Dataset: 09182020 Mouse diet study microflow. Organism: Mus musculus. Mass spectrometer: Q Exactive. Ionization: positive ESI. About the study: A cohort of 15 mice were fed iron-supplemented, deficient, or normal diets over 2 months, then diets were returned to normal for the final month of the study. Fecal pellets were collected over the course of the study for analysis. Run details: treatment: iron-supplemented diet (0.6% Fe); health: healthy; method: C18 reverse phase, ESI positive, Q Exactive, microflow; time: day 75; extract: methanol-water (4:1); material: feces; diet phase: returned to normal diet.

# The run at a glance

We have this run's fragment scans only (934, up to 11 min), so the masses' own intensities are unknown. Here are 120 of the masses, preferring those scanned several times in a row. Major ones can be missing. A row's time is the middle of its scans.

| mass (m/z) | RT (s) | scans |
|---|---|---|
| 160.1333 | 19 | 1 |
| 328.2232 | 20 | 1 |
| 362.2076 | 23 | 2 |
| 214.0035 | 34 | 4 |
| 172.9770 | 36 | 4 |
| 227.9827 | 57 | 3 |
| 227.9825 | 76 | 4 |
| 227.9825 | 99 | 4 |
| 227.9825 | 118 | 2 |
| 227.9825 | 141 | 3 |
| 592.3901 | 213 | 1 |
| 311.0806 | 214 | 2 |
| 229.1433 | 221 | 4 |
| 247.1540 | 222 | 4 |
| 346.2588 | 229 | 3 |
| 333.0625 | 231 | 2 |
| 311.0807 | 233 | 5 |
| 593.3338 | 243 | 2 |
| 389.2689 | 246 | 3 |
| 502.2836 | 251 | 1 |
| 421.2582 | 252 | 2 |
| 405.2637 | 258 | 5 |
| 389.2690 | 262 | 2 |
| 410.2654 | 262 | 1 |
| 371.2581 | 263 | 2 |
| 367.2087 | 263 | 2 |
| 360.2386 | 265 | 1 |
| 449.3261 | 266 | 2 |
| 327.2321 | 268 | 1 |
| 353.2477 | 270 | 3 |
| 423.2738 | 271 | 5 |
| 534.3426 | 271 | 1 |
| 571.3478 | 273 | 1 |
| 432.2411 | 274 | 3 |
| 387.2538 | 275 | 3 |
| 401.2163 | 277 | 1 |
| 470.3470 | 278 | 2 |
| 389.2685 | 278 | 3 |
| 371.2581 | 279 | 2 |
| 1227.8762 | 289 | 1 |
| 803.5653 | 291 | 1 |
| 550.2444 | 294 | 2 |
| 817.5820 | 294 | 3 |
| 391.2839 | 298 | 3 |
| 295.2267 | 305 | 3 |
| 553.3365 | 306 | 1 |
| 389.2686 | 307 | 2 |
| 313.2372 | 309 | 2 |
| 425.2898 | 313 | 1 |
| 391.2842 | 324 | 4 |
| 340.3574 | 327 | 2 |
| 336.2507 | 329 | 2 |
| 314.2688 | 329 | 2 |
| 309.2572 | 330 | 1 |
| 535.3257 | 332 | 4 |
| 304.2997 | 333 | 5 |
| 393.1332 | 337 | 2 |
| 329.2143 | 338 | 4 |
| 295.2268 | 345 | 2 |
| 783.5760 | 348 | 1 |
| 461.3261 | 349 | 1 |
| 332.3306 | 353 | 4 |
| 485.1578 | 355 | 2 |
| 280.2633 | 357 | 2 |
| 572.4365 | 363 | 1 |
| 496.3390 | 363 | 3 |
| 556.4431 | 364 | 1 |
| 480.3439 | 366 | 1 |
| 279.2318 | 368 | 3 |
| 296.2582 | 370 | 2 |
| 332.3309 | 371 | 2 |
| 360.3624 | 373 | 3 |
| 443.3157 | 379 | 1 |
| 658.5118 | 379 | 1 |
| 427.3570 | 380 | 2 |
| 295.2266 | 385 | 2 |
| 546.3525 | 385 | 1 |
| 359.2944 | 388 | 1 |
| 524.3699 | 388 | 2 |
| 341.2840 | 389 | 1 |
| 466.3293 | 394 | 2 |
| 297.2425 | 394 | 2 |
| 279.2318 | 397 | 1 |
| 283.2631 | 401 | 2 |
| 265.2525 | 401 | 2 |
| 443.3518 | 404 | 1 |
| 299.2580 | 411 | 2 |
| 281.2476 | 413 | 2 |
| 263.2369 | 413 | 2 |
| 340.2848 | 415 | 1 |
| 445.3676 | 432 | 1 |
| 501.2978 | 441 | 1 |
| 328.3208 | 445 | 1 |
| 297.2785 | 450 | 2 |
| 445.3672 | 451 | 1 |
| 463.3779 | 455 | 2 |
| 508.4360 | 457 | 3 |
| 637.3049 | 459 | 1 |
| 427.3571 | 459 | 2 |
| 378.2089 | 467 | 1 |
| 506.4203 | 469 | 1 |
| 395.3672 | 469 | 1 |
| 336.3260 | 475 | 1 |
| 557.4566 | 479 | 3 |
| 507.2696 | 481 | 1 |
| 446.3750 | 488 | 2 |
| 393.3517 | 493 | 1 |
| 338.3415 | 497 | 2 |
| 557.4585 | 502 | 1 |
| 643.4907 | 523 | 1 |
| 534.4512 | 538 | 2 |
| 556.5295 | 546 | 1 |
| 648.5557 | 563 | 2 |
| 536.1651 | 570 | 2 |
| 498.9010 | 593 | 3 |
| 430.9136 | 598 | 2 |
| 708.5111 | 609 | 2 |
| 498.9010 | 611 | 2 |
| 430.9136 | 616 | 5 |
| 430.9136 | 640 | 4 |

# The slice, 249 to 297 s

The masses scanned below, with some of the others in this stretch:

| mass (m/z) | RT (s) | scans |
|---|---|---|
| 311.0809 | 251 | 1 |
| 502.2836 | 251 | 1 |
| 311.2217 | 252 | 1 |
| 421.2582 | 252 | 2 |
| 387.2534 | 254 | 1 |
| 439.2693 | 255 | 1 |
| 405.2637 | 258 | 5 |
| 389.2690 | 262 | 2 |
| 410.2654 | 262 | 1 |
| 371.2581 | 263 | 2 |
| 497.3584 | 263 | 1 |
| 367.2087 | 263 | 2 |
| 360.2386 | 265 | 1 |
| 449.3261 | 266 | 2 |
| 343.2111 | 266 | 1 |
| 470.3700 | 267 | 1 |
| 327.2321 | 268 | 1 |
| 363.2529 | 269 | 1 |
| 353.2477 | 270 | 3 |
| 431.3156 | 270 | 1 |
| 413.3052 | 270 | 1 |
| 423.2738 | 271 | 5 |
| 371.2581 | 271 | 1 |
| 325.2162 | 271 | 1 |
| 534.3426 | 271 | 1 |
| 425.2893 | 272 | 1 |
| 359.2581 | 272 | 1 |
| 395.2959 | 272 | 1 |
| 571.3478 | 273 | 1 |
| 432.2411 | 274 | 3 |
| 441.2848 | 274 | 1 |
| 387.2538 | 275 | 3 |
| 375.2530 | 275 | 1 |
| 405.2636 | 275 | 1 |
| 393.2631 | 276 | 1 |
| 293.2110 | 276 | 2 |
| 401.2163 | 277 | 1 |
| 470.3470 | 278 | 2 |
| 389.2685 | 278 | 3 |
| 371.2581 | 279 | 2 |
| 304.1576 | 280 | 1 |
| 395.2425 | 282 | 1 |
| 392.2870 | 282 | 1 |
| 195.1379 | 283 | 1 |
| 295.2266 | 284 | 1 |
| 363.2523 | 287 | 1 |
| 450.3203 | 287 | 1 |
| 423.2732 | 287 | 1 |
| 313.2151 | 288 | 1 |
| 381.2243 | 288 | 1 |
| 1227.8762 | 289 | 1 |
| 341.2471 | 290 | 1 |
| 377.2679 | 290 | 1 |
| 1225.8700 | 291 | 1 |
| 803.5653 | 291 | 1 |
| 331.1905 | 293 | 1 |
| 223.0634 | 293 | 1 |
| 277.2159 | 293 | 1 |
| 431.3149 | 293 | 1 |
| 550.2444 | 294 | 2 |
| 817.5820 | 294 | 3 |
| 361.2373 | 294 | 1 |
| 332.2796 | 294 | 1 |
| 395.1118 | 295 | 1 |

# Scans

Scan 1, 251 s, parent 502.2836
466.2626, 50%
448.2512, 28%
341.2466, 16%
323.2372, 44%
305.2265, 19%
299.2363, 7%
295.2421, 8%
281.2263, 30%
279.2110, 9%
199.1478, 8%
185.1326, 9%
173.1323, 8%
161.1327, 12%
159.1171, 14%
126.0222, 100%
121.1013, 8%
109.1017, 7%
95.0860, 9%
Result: C25H44NO7S+; most likely C25H43NO7S as [M+H]+. No structure assigned. Confidence 0.98. Likely class: Steroids and steroid derivatives.
Chance of each structure for C25H43NO7S [M+H]+:
  CC(CC(=O)NCCS(=O)(=O)O)C1CCC2C3C(O)C(O)C4CC(O)CCC4(C)C3CCC12C (in silico), p=0.12
  CC(CC(=O)NCCS(=O)(=O)O)C1CCC2C3C(O)CC4CC(O)CCC4(C)C3CC(O)C12C, p=0.06
  none of these, p=0.82
Annotated peaks:
  m/z 95.0860 C7H11+
  m/z 109.1017 C8H13+
  m/z 126.0222 C2H8NO3S+
  m/z 159.1171 C12H15+
  m/z 161.1327 C12H17+
  m/z 173.1323 C13H17+
  m/z 185.1326 C14H17+
  m/z 199.1478 C15H19+
  m/z 295.2421 C22H31+
  m/z 305.2265 C23H29+
  m/z 323.2372 C23H31O+
  m/z 448.2512 C25H38NO4S+ (loss of 3 H2O)
  m/z 466.2626 C25H40NO5S+ (loss of 2 H2O)

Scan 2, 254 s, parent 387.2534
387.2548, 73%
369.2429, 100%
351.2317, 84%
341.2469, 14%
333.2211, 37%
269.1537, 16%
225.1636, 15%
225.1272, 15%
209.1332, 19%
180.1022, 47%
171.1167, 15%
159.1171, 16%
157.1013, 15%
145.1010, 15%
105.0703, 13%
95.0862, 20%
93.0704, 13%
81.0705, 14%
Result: Composition C24H35O4+; not identified further. Confidence 1.00. Likely class: Steroids and steroid derivatives.
Chance of each structure:
  CC(CCC(=O)O)C1CCC2C3C(O)CC4CC(O)CCC4(C)C3C(=O)C(O)C12C as [M+H-2H2O]+, p=0.08
  CC(CCC(=O)O)C1CCC2C3C(=O)C(O)C4CC(O)CCC4(C)C3CC(O)C12C as [M+H-2H2O]+, p=0.05
  3a-7,12-diketo-cholanic-acid, CC(CCC(=O)O)C1CCC2C3C(=O)CC4CC(O)CCC4(C)C3CC(=O)C12C as [M+H-H2O]+, p=0.03
  none of these, p=0.84
Annotated peaks:
  m/z 81.0705 C6H9+
  m/z 93.0704 C7H9+
  m/z 95.0862 C7H11+
  m/z 105.0703 C8H9+
  m/z 145.1010 C11H13+
  m/z 157.1013 C12H13+
  m/z 159.1171 C12H15+
  m/z 171.1167 C13H15+
  m/z 209.1332 C16H17+ (loss of C8H18O4)
  m/z 225.1272 C16H17O+ (loss of C8H18O3)
  m/z 225.1636 C17H21+ (loss of C7H14O4)
  m/z 269.1537 C18H21O2+ (loss of C6H14O2)
  m/z 333.2211 C24H29O+ (loss of 3 H2O)
  m/z 341.2469 C23H33O2+ (loss of CH2O2)
  m/z 351.2317 C24H31O2+ (loss of 2 H2O)
  m/z 369.2429 C24H33O3+ (loss of H2O)
  m/z 387.2548 C24H35O4+ precursor

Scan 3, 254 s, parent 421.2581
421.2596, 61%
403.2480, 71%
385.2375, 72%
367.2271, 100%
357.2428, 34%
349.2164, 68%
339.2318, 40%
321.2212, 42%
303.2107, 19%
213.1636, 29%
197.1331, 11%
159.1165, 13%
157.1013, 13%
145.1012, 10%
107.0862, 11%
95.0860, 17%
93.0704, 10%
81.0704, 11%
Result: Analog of 3a-7,12-diketo-cholanic-acid (CC(CCC(=O)O)C1CCC2C3C(=O)CC4CC(O)CCC4(C)C3CC(=O)C12C); mass difference +15.9949, +O. Formula C24H36O6, [M+H]+. Likely change: an extra oxygen (hydroxylated or oxidized form). The formula is firmer than the structure.
Annotated peaks:
  m/z 93.0704 C7H9+
  m/z 95.0860 C7H11+
  m/z 107.0862 C8H11+
  m/z 145.1012 C11H13+
  m/z 157.1013 C12H13+
  m/z 159.1165 C12H15+
  m/z 197.1331 C15H17+
  m/z 321.2212 C23H29O+
  m/z 339.2318 C23H31O2+
  m/z 349.2164 C24H29O2+
  m/z 357.2428 C23H33O3+ (loss of CH2O2 + H2O)
  m/z 367.2271 C24H31O3+ (loss of 3 H2O)
  m/z 385.2375 C24H33O4+ (loss of 2 H2O)
  m/z 403.2480 C24H35O5+ (loss of H2O)
  m/z 421.2596 C24H37O6+ precursor

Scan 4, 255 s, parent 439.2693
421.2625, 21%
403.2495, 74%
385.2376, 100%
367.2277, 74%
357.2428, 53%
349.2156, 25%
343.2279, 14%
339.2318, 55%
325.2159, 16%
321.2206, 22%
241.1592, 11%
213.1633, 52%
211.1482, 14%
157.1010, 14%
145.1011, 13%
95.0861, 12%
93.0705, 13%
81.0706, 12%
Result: C24H39O7+; most likely C24H38O7 as [M+H]+. No structure assigned. Confidence 0.87. Likely class: Steroids and steroid derivatives.
Annotated peaks:
  m/z 81.0706 C6H9+
  m/z 93.0705 C7H9+
  m/z 95.0861 C7H11+
  m/z 145.1011 C11H13+
  m/z 157.1010 C12H13+
  m/z 211.1482 C16H19+
  m/z 213.1633 C16H21+
  m/z 241.1592 C17H21O+
  m/z 325.2159 C22H29O2+
  m/z 339.2318 C23H31O2+
  m/z 343.2279 C22H31O3+
  m/z 349.2156 C24H29O2+
  m/z 357.2428 C23H33O3+
  m/z 367.2277 C24H31O3+
  m/z 385.2376 C24H33O4+ (loss of 3 H2O)
  m/z 403.2495 C24H35O5+ (loss of 2 H2O)

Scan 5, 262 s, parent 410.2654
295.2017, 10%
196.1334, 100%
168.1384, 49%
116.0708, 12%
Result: C21H36N3O5+; most likely C21H35N3O5 as [M+H]+. No structure assigned. Confidence 0.99. Likely class: Carboxylic acids and derivatives.
Annotated peaks:
  m/z 116.0708 C5H10NO2+
  m/z 168.1384 C10H18NO+
  m/z 196.1334 C11H18NO2+
  m/z 295.2017 C16H27N2O3+ (loss of C5H9NO2)

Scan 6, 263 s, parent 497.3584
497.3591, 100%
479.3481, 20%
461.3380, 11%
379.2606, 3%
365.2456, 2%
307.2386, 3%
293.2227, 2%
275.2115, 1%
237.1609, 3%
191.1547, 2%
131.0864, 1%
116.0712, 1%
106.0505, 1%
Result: Tentative composition C27H49N2O6+. Confidence 0.77.
Annotated peaks:
  m/z 106.0505 C3H8NO3+
  m/z 116.0712 C5H10NO2+
  m/z 131.0864 C10H11+
  m/z 191.1547 C12H19N2+
  m/z 237.1609 C13H21N2O2+
  m/z 275.2115 C17H27N2O+
  m/z 293.2227 C17H29N2O2+
  m/z 307.2386 C18H31N2O2+ (loss of C9H18O4)
  m/z 365.2456 C20H33N2O4+ (loss of C7H16O2)
  m/z 379.2606 C21H35N2O4+ (loss of C6H14O2)
  m/z 461.3380 C27H45N2O4+ (loss of 2 H2O)
  m/z 479.3481 C27H47N2O5+ (loss of H2O)
  m/z 497.3591 C27H49N2O6+ precursor

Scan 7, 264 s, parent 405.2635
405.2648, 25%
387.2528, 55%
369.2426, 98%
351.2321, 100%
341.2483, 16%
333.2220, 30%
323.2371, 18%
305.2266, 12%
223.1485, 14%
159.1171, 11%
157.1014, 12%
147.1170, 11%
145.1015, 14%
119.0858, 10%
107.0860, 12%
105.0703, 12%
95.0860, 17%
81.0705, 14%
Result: Composition C24H37O5+; not identified further. Confidence 1.00. Likely class: Steroids and steroid derivatives.
Annotated peaks:
  m/z 81.0705 C6H9+
  m/z 95.0860 C7H11+
  m/z 105.0703 C8H9+
  m/z 107.0860 C8H11+
  m/z 119.0858 C9H11+
  m/z 145.1015 C11H13+
  m/z 147.1170 C11H15+
  m/z 157.1014 C12H13+
  m/z 159.1171 C12H15+
  m/z 305.2266 C23H29+
  m/z 323.2371 C23H31O+
  m/z 333.2220 C24H29O+
  m/z 341.2483 C23H33O2+ (loss of CH2O2 + H2O)
  m/z 351.2321 C24H31O2+ (loss of 3 H2O)
  m/z 369.2426 C24H33O3+ (loss of 2 H2O)
  m/z 387.2528 C24H35O4+ (loss of H2O)
  m/z 405.2648 C24H37O5+ precursor

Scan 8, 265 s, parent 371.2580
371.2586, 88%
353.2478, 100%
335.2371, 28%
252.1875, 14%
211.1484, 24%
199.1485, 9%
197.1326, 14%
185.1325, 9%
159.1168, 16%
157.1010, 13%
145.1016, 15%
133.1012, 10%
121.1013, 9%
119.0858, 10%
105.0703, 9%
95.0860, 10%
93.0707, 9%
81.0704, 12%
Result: Composition C24H35O3+; not identified further. Confidence 1.00. Likely class: Steroids and steroid derivatives.
Annotated peaks:
  m/z 81.0704 C6H9+
  m/z 93.0707 C7H9+
  m/z 95.0860 C7H11+
  m/z 105.0703 C8H9+
  m/z 119.0858 C9H11+
  m/z 133.1012 C10H13+
  m/z 145.1016 C11H13+
  m/z 157.1010 C12H13+
  m/z 159.1168 C12H15+
  m/z 185.1325 C14H17+ (loss of C10H18O3)
  m/z 197.1326 C15H17+ (loss of C9H18O3)
  m/z 199.1485 C15H19+ (loss of C9H16O3)
  m/z 211.1484 C16H19+ (loss of C8H16O3)
  m/z 252.1875 C19H24+•
  m/z 335.2371 C24H31O+ (loss of 2 H2O)
  m/z 353.2478 C24H33O2+ (loss of H2O)
  m/z 371.2586 C24H35O3+ precursor

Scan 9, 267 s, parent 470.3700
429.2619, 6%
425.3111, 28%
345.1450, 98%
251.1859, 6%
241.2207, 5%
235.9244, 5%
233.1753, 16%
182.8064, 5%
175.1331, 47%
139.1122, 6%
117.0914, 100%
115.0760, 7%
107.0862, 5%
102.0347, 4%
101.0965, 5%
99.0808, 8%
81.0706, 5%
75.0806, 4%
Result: By mass alone: 139.1122 C9H15O+, 117.0914 C6H13O2+, 115.0760 C6H11O2+, 99.0808 C6H11O+, 81.0706 C6H9+. No formula scored well. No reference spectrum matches.

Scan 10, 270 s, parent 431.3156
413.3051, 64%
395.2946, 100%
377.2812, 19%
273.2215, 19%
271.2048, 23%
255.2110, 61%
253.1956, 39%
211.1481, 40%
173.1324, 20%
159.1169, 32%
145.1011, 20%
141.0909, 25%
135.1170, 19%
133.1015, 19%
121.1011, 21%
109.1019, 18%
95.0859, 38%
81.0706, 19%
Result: Composition C27H43O4+; not identified further. Confidence 0.99. Likely class: Steroids and steroid derivatives.
Annotated peaks:
  m/z 81.0706 C6H9+
  m/z 95.0859 C7H11+
  m/z 109.1019 C8H13+
  m/z 133.1015 C10H13+
  m/z 135.1170 C10H15+
  m/z 141.0909 C8H13O2+
  m/z 145.1011 C11H13+
  m/z 159.1169 C12H15+
  m/z 173.1324 C13H17+
  m/z 211.1481 C16H19+
  m/z 253.1956 C19H25+ (loss of C8H18O4)
  m/z 255.2110 C19H27+ (loss of C8H16O4)
  m/z 273.2215 C19H29O+ (loss of C8H14O3)
  m/z 395.2946 C27H39O2+ (loss of 2 H2O)
  m/z 413.3051 C27H41O3+ (loss of H2O)

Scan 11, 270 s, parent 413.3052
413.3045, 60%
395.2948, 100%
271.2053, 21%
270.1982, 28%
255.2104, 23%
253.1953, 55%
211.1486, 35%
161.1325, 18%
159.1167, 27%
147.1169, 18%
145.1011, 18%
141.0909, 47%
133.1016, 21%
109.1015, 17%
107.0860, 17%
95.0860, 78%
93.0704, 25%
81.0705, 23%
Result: Composition C27H41O3+; not identified further. Confidence 1.00. Likely class: Steroids and steroid derivatives.
Annotated peaks:
  m/z 81.0705 C6H9+
  m/z 93.0704 C7H9+
  m/z 95.0860 C7H11+
  m/z 107.0860 C8H11+
  m/z 109.1015 C8H13+
  m/z 133.1016 C10H13+
  m/z 141.0909 C8H13O2+
  m/z 145.1011 C11H13+
  m/z 147.1169 C11H15+
  m/z 159.1167 C12H15+
  m/z 161.1325 C12H17+
  m/z 211.1486 C16H19+
  m/z 253.1953 C19H25+ (loss of C8H16O3)
  m/z 255.2104 C19H27+ (loss of C8H14O3)
  m/z 270.1982 C19H26O+•
  m/z 271.2053 C19H27O+ (loss of C8H14O2)
  m/z 395.2948 C27H39O2+ (loss of H2O)
  m/z 413.3045 C27H41O3+ precursor

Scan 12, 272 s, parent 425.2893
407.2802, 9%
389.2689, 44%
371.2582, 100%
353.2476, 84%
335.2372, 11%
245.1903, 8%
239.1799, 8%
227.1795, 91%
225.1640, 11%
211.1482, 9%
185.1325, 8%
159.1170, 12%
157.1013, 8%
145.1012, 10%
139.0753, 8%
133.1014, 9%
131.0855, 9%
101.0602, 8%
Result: Composition C24H41O6+; not identified further. Confidence 1.00. Likely class: Steroids and steroid derivatives.
Annotated peaks:
  m/z 101.0602 C5H9O2+
  m/z 131.0855 C10H11+
  m/z 133.1014 C10H13+
  m/z 139.0753 C8H11O2+
  m/z 145.1012 C11H13+
  m/z 157.1013 C12H13+
  m/z 159.1170 C12H15+
  m/z 185.1325 C14H17+
  m/z 211.1482 C16H19+
  m/z 225.1640 C17H21+
  m/z 227.1795 C17H23+
  m/z 245.1903 C17H25O+ (loss of C7H16O5)
  m/z 335.2372 C24H31O+
  m/z 353.2476 C24H33O2+
  m/z 371.2582 C24H35O3+ (loss of 3 H2O)
  m/z 389.2689 C24H37O4+ (loss of 2 H2O)
  m/z 407.2802 C24H39O5+ (loss of H2O)

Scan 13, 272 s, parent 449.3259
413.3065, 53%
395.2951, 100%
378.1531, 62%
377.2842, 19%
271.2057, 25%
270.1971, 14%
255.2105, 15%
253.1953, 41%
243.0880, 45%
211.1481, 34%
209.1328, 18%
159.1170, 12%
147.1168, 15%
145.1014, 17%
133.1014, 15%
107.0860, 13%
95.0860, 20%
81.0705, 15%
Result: Composition C27H45O5+; not identified further. Confidence 0.98. Likely class: Steroids and steroid derivatives.
Chance of each structure for C27H46O6 [M+H-H2O]+:
  CC(CCCC(C)C1C(O)CC2C3C(O)CC4CC(O)CCC4(C)C3CC(O)C21C)C(=O)O, p=0.12
  none of these, p=0.88
Annotated peaks:
  m/z 81.0705 C6H9+
  m/z 95.0860 C7H11+
  m/z 107.0860 C8H11+
  m/z 133.1014 C10H13+
  m/z 145.1014 C11H13+
  m/z 147.1168 C11H15+
  m/z 159.1170 C12H15+
  m/z 209.1328 C16H17+
  m/z 211.1481 C16H19+
  m/z 255.2105 C19H27+ (loss of C8H18O5)
  m/z 271.2057 C19H27O+ (loss of C8H18O4)
  m/z 377.2842 C27H37O+
  m/z 395.2951 C27H39O2+ (loss of 3 H2O)
  m/z 413.3065 C27H41O3+ (loss of 2 H2O)

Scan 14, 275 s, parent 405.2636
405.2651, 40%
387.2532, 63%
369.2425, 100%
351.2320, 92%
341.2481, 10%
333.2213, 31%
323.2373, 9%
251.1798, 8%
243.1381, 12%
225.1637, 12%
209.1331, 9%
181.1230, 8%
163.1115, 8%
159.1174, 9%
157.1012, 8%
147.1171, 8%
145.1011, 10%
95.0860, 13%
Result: Composition C24H37O5+; not identified further. Confidence 1.00. Likely class: Steroids and steroid derivatives.
Annotated peaks:
  m/z 95.0860 C7H11+
  m/z 145.1011 C11H13+
  m/z 147.1171 C11H15+
  m/z 157.1012 C12H13+
  m/z 159.1174 C12H15+
  m/z 163.1115 C11H15O+
  m/z 181.1230 C11H17O2+
  m/z 209.1331 C16H17+
  m/z 225.1637 C17H21+ (loss of C7H16O5)
  m/z 243.1381 C16H19O2+ (loss of C8H18O3)
  m/z 323.2373 C23H31O+
  m/z 333.2213 C24H29O+
  m/z 341.2481 C23H33O2+ (loss of CH2O2 + H2O)
  m/z 351.2320 C24H31O2+ (loss of 3 H2O)
  m/z 369.2425 C24H33O3+ (loss of 2 H2O)
  m/z 387.2532 C24H35O4+ (loss of H2O)
  m/z 405.2651 C24H37O5+ precursor

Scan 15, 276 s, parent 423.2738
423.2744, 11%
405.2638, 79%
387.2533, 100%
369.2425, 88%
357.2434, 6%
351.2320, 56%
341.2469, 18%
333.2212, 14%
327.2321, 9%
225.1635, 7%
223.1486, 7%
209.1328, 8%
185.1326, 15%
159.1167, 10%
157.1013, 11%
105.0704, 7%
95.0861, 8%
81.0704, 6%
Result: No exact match. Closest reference: 3a-7,12-diketo-cholanic-acid, CC(CCC(=O)O)C1CCC2C3C(=O)CC4CC(O)CCC4(C)C3CC(=O)C12C ([M+H]+ 405.2636), shifted by +18.0106 (+H2O). That gives C24H39O6+. Most simply water added: a hydrated form, or a less dehydrated ion of the same compound, position undetermined. The formula is firmer than the structure.
Annotated peaks:
  m/z 95.0861 C7H11+
  m/z 105.0704 C8H9+
  m/z 157.1013 C12H13+
  m/z 159.1167 C12H15+
  m/z 185.1326 C14H17+
  m/z 209.1328 C16H17+
  m/z 223.1486 C17H19+
  m/z 333.2212 C24H29O+
  m/z 351.2320 C24H31O2+
  m/z 369.2425 C24H33O3+ (loss of 3 H2O)
  m/z 387.2533 C24H35O4+ (loss of 2 H2O)
  m/z 405.2638 C24H37O5+ (loss of H2O)
  m/z 423.2744 C24H39O6+ precursor

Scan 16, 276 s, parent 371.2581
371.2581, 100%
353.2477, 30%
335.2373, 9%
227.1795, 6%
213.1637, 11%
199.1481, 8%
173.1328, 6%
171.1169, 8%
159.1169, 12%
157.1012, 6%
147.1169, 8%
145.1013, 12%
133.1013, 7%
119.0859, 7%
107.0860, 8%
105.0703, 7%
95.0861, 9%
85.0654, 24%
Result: Composition C24H35O3+; not identified further. Confidence 1.00. Likely class: Steroids and steroid derivatives.
Annotated peaks:
  m/z 85.0654 C5H9O+
  m/z 95.0861 C7H11+
  m/z 105.0703 C8H9+
  m/z 107.0860 C8H11+
  m/z 119.0859 C9H11+
  m/z 133.1013 C10H13+
  m/z 145.1013 C11H13+
  m/z 147.1169 C11H15+
  m/z 157.1012 C12H13+
  m/z 159.1169 C12H15+
  m/z 171.1169 C13H15+
  m/z 173.1328 C13H17+ (loss of C11H18O3)
  m/z 199.1481 C15H19+ (loss of C9H16O3)
  m/z 213.1637 C16H21+ (loss of C8H14O3)
  m/z 227.1795 C17H23+ (loss of C7H12O3)
  m/z 335.2373 C24H31O+ (loss of 2 H2O)
  m/z 353.2477 C24H33O2+ (loss of H2O)
  m/z 371.2581 C24H35O3+ precursor

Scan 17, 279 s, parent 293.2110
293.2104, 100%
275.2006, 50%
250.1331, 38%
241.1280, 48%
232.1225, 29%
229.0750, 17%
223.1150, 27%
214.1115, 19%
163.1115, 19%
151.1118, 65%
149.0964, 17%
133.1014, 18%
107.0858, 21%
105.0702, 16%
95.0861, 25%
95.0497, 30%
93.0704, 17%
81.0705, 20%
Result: Composition C18H29O3+; not identified further. Confidence 0.99.
Annotated peaks:
  m/z 81.0705 C6H9+
  m/z 93.0704 C7H9+
  m/z 95.0497 C6H7O+ (loss of C12H22O2)
  m/z 95.0861 C7H11+ (loss of C11H18O3)
  m/z 105.0702 C8H9+ (loss of C10H20O3)
  m/z 107.0858 C8H11+ (loss of C10H18O3)
  m/z 133.1014 C10H13+ (loss of C8H16O3)
  m/z 149.0964 C10H13O+ (loss of C8H16O2)
  m/z 151.1118 C10H15O+ (loss of C8H14O2)
  m/z 163.1115 C11H15O+ (loss of C7H14O2)
  m/z 275.2006 C18H27O2+ (loss of H2O)
  m/z 293.2104 C18H29O3+ precursor

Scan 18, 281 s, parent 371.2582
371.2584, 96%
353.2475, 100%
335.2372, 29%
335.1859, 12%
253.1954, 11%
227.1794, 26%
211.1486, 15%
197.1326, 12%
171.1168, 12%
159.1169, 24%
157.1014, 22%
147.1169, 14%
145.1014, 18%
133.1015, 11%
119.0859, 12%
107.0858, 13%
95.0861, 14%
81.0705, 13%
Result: Composition C24H35O3+; not identified further. Confidence 1.00. Likely class: Steroids and steroid derivatives.
Annotated peaks:
  m/z 81.0705 C6H9+
  m/z 95.0861 C7H11+
  m/z 107.0858 C8H11+
  m/z 119.0859 C9H11+
  m/z 133.1015 C10H13+
  m/z 145.1014 C11H13+
  m/z 147.1169 C11H15+
  m/z 157.1014 C12H13+
  m/z 159.1169 C12H15+
  m/z 171.1168 C13H15+
  m/z 197.1326 C15H17+ (loss of C9H18O3)
  m/z 211.1486 C16H19+ (loss of C8H16O3)
  m/z 227.1794 C17H23+ (loss of C7H12O3)
  m/z 253.1954 C19H25+ (loss of C5H10O3)
  m/z 335.2372 C24H31O+ (loss of 2 H2O)
  m/z 353.2475 C24H33O2+ (loss of H2O)
  m/z 371.2584 C24H35O3+ precursor

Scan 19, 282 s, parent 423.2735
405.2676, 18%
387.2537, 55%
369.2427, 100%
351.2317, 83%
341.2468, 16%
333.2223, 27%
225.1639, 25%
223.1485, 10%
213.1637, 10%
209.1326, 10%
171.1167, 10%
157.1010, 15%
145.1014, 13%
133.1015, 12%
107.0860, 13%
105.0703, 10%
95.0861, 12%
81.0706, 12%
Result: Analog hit: a known compound | CC(CCC(=O)O)C1CCC2C3C(=O)C(O)C4CC(O)CCC4(C)C3CCC12C | [M+H]+ | delta +15.9949 | +O. Likely C24H38O6, observed as [M+H]+. The scaffold is a hypothesis.
Annotated peaks:
  m/z 81.0706 C6H9+
  m/z 95.0861 C7H11+
  m/z 105.0703 C8H9+
  m/z 107.0860 C8H11+
  m/z 133.1015 C10H13+
  m/z 145.1014 C11H13+
  m/z 157.1010 C12H13+
  m/z 171.1167 C13H15+
  m/z 225.1639 C17H21+
  m/z 333.2223 C24H29O+
  m/z 351.2317 C24H31O2+
  m/z 369.2427 C24H33O3+ (loss of 3 H2O)
  m/z 387.2537 C24H35O4+ (loss of 2 H2O)

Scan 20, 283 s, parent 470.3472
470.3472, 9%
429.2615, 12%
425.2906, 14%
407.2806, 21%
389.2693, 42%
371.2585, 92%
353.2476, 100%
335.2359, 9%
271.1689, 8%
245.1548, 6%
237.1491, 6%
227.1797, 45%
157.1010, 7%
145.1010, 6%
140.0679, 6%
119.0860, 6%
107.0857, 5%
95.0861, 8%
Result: Tentative composition C26H48NO6+. Confidence 0.65. Likely class: Steroids and steroid derivatives.
Annotated peaks:
  m/z 95.0861 C7H11+
  m/z 107.0857 C8H11+
  m/z 119.0860 C9H11+
  m/z 145.1010 C11H13+
  m/z 157.1010 C12H13+
  m/z 227.1797 C17H23+
  m/z 237.1491 C14H21O3+
  m/z 245.1548 C16H21O2+
  m/z 353.2476 C24H33O2+
  m/z 371.2585 C24H35O3+
  m/z 389.2693 C24H37O4+
  m/z 407.2806 C24H39O5+
  m/z 425.2906 C24H41O6+ (loss of C2H7N)
  m/z 470.3472 C26H48NO6+ precursor

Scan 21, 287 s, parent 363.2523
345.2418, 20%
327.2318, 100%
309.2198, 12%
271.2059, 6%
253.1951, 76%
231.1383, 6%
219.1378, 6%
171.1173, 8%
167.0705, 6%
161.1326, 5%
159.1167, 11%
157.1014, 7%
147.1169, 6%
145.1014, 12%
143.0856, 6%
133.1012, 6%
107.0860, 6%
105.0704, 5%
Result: Composition C22H35O4+; not identified further. Confidence 0.99. Likely class: Steroids and steroid derivatives.
Chance of each structure:
  Bisnorcholic acid, CC(C(=O)O)C1CCC2C3C(O)CC4CC(O)CCC4(C)C3CC(O)C12C as [M+H-H2O]+, p=0.41
  Dinoravicholic acid, CC(C(=O)O)C1C(O)CC2C3C(O)CC4CC(O)CCC4(C)C3CCC21C as [M+H-H2O]+, p=0.12
  CC1C(=O)OC2CC3C4CCC5CC(O)CCC5(C)C4CC(O)C3(C)C21 as [M+H]+, p=0.04
  none of these, p=0.43
Annotated peaks:
  m/z 105.0704 C8H9+
  m/z 107.0860 C8H11+
  m/z 133.1012 C10H13+
  m/z 143.0856 C11H11+
  m/z 145.1014 C11H13+
  m/z 147.1169 C11H15+
  m/z 157.1014 C12H13+
  m/z 159.1167 C12H15+
  m/z 161.1326 C12H17+
  m/z 167.0705 C9H11O3+ (loss of C13H24O)
  m/z 171.1173 C13H15+ (loss of C9H20O4)
  m/z 219.1378 C14H19O2+ (loss of C8H16O2)
  m/z 231.1383 C15H19O2+ (loss of C7H16O2)
  m/z 253.1951 C19H25+
  m/z 271.2059 C19H27O+ (loss of C3H8O3)
  m/z 327.2318 C22H31O2+ (loss of 2 H2O)
  m/z 345.2418 C22H33O3+ (loss of H2O)

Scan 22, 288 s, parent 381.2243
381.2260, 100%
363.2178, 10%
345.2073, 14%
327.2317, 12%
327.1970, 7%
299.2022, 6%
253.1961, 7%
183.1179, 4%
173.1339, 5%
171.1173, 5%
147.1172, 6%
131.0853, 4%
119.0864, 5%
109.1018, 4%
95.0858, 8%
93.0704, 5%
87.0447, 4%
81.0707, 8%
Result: Tentative composition C19H34NaO6+. Another ion of the same compound would help confirm this. Confidence 0.56.
Annotated peaks:
  m/z 81.0707 C6H9+
  m/z 87.0447 C4H7O2+
  m/z 93.0704 C7H9+
  m/z 95.0858 C7H11+
  m/z 109.1018 C8H13+
  m/z 119.0864 C9H11+
  m/z 131.0853 C10H11+
  m/z 147.1172 C11H15+
  m/z 171.1173 C13H15+
  m/z 183.1179 C14H15+
  m/z 381.2260 C19H34NaO6+ precursor

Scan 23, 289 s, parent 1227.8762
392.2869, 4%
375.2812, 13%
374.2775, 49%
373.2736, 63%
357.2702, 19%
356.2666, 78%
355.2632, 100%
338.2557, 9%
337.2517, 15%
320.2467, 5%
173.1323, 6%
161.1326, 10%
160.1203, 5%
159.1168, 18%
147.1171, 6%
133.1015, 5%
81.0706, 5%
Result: By mass alone: 173.1323 C13H17+, 161.1326 C12H17+, 159.1168 C12H15+, 147.1171 C11H15+. No formula scored well. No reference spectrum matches.

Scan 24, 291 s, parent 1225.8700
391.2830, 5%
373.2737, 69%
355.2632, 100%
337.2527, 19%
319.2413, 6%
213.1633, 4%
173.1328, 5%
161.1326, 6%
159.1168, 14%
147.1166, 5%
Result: By mass alone: 173.1328 C13H17+, 161.1326 C12H17+, 159.1168 C12H15+, 147.1166 C11H15+. No formula scored well. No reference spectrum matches.

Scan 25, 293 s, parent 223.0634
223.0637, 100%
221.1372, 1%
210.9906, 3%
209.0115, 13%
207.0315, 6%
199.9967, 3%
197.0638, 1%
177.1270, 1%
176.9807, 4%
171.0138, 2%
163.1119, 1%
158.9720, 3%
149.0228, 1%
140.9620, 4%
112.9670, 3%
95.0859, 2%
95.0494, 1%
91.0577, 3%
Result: Probably not a sample metabolite as such: chromium adduct ion, CrC7H18NO2Na+. Confidence 0.59.

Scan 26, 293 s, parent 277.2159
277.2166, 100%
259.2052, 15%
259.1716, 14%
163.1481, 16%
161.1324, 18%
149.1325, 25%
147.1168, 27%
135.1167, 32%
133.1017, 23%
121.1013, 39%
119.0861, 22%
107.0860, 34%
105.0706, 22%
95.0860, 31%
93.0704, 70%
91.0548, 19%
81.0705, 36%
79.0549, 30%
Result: Composition C18H29O2+; not identified further. Confidence 1.00.
Annotated peaks:
  m/z 79.0549 C6H7+ (loss of C12H22O2)
  m/z 81.0705 C6H9+ (loss of C12H20O2)
  m/z 91.0548 C7H7+ (loss of C11H22O2)
  m/z 93.0704 C7H9+ (loss of C11H20O2)
  m/z 95.0860 C7H11+ (loss of C11H18O2)
  m/z 105.0706 C8H9+ (loss of C10H20O2)
  m/z 107.0860 C8H11+ (loss of C10H18O2)
  m/z 119.0861 C9H11+ (loss of C9H18O2)
  m/z 133.1017 C10H13+ (loss of C8H16O2)
  m/z 135.1167 C10H15+ (loss of C8H14O2)
  m/z 147.1168 C11H15+ (loss of C7H14O2)
  m/z 149.1325 C11H17+ (loss of C7H12O2)
  m/z 161.1324 C12H17+ (loss of C6H12O2)
  m/z 163.1481 C12H19+ (loss of C6H10O2)
  m/z 259.2052 C18H27O+ (loss of H2O)
  m/z 277.2166 C18H29O2+ precursor

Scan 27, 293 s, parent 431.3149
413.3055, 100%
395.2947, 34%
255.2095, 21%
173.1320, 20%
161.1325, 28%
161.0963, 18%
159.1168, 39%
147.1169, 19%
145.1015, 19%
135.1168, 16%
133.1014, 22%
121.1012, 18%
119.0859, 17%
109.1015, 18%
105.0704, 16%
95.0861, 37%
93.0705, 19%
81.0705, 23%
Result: [M+H-2H2O]+ of C27H46O6; probably CC(CCCC(CO)C(=O)O)C1CCC2C3C(O)CC4CC(O)CCC4(C)C3CC(O)C12C or a near isomer. Confidence 0.88. Likely class: Steroids and steroid derivatives.
Chance of each structure for C27H46O6 [M+H-2H2O]+:
  CC(CCCC(CO)C(=O)O)C1CCC2C3C(O)CC4CC(O)CCC4(C)C3CC(O)C12C, p=0.31
  CC(CCC(O)C(C)C(=O)O)C1CCC2C3C(O)CC4CC(O)CCC4(C)C3CC(O)C12C, p=0.07
  CC(CC(O)CC(C)C1CCC2C3C(O)CC4CC(O)CCC4(C)C3CC(O)C12C)C(=O)O, p=0.04
  none of these, p=0.58
Annotated peaks:
  m/z 81.0705 C6H9+
  m/z 93.0705 C7H9+
  m/z 95.0861 C7H11+
  m/z 105.0704 C8H9+
  m/z 109.1015 C8H13+
  m/z 119.0859 C9H11+
  m/z 133.1014 C10H13+
  m/z 135.1168 C10H15+
  m/z 145.1015 C11H13+
  m/z 147.1169 C11H15+
  m/z 159.1168 C12H15+
  m/z 161.0963 C11H13O+
  m/z 161.1325 C12H17+
  m/z 173.1320 C13H17+
  m/z 395.2947 C27H39O2+ (loss of 2 H2O)
  m/z 413.3055 C27H41O3+ (loss of H2O)

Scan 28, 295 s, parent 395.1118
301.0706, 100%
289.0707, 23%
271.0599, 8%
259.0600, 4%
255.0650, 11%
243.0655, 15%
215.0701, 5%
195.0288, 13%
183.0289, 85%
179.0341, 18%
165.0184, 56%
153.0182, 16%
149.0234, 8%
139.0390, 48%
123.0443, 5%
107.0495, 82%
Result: C22H19O7+; most likely C22H18O7 as [M+H]+. No structure assigned. Confidence 0.99. Likely class: Diarylheptanoids.
Chance of each structure for C22H18O7 [M+H]+:
  O=C1c2c(O)cc(O)c(Cc3ccccc3O)c2OC(c2ccc(O)cc2)C1O (in silico), p=0.11
  Gericudranin E, O=C1c2c(cc(O)c(Cc3ccc(O)cc3)c2O)OC(c2ccc(O)cc2)C1O, p=0.04
  O=C1c2c(cc(O)c(Cc3ccccc3O)c2O)OC(c2ccc(O)cc2)C1O (in silico), p=0.03
  none of these, p=0.82
Annotated peaks:
  m/z 107.0495 C7H7O+
  m/z 123.0443 C7H7O2+
  m/z 139.0390 C7H7O3+
  m/z 149.0234 C8H5O3+
  m/z 153.0182 C7H5O4+
  m/z 165.0184 C8H5O4+
  m/z 179.0341 C9H7O4+
  m/z 183.0289 C8H7O5+
  m/z 195.0288 C9H7O5+
  m/z 215.0701 C13H11O3+ (loss of C9H8O4)
  m/z 243.0655 C14H11O4+ (loss of C8H8O3)
  m/z 255.0650 C15H11O4+ (loss of C7H8O3)
  m/z 259.0600 C14H11O5+ (loss of C8H8O2)
  m/z 271.0599 C15H11O5+ (loss of C7H8O2)
  m/z 289.0707 C15H13O6+ (loss of C7H6O)
  m/z 301.0706 C16H13O6+ (loss of C6H6O)

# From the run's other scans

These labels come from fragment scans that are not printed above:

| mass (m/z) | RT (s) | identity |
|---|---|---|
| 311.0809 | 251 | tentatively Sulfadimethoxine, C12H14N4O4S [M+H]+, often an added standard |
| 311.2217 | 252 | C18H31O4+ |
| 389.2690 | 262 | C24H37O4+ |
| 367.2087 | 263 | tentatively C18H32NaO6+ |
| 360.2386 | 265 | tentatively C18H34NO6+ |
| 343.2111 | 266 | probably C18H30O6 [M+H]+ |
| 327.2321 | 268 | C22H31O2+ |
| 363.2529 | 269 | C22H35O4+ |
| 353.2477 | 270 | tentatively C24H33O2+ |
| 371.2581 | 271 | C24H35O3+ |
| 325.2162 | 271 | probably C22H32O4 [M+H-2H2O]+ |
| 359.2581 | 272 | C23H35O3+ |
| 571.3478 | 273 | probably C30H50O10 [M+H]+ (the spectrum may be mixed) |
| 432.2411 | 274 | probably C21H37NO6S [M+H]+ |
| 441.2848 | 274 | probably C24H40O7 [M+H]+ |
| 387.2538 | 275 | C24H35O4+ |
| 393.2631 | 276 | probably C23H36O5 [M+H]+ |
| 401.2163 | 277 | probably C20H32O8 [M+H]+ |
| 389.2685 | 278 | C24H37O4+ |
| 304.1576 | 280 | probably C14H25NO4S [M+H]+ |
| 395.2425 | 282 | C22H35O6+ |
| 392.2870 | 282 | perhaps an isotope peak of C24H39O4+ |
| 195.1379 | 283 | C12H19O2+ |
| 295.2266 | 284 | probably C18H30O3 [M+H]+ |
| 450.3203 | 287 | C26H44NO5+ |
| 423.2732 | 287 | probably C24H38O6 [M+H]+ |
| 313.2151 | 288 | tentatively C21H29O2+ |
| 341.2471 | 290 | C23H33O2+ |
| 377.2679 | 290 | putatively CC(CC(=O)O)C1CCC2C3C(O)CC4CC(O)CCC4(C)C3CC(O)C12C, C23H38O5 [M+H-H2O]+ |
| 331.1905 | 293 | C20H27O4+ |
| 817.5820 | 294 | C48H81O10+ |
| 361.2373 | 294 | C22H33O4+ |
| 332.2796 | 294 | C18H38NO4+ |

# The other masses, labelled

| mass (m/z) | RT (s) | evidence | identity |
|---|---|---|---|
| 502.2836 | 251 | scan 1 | probably C25H43NO7S [M+H]+ |
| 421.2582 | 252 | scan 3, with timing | probably [M+H-H2O]+ of the molecule that gives 439.2693 (C24H38O7) |
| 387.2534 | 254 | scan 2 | C24H35O4+ |
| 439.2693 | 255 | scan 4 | probably C24H38O7 [M+H]+ |
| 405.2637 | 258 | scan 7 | C24H37O5+ |
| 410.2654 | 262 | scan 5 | probably C21H35N3O5 [M+H]+ |
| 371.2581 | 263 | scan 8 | C24H35O3+ |
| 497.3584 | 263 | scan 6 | tentatively C27H49N2O6+ |
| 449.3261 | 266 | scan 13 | C27H45O5+ |
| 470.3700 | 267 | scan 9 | unassigned |
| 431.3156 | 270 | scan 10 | C27H43O4+ |
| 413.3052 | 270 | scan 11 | C27H41O3+ |
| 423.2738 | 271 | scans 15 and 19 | probably C24H38O6 [M+H]+ |
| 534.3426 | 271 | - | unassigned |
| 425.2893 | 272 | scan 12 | C24H41O6+ |
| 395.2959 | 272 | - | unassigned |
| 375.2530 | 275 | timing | probably [M+H-H2O]+ of the molecule that gives 393.2631 (C23H36O5) |
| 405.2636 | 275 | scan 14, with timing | probably [M+H-2H2O]+ of the molecule that gives 441.2848 (C24H40O7) |
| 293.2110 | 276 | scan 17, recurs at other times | C18H29O3+ (perhaps background, or a peak's tail) |
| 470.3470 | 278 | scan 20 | tentatively C26H48NO6+ |
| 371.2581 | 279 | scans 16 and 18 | C24H35O3+ |
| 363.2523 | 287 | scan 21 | C22H35O4+ |
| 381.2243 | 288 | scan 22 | tentatively C19H34NaO6+ |
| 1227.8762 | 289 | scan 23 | unassigned |
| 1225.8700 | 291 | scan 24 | unassigned |
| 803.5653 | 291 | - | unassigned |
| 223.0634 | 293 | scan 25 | probably a chromium adduct ion |
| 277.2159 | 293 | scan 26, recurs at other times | C18H29O2+ (perhaps background, or a peak's tail) |
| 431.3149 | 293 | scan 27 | likely CC(CCCC(CO)C(=O)O)C1CCC2C3C(O)CC4CC(O)CCC4(C)C3CC(O)C12C or an isomer, C27H46O6 [M+H-2H2O]+ |
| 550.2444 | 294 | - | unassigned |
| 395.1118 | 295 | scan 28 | probably C22H18O7 [M+H]+ |

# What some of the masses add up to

- At 255 s, 2 masses probably come from one molecule, C24H38O7: 439.2693 [M+H]+ and 421.2582 [M+H-H2O]+.
- At 274 s, 2 masses probably come from one molecule, C24H40O7: 441.2848 [M+H]+ and 405.2636 [M+H-2H2O]+.
- At 276 s, 2 masses probably come from one molecule, C23H36O5: 393.2631 [M+H]+ and 375.2530 [M+H-H2O]+.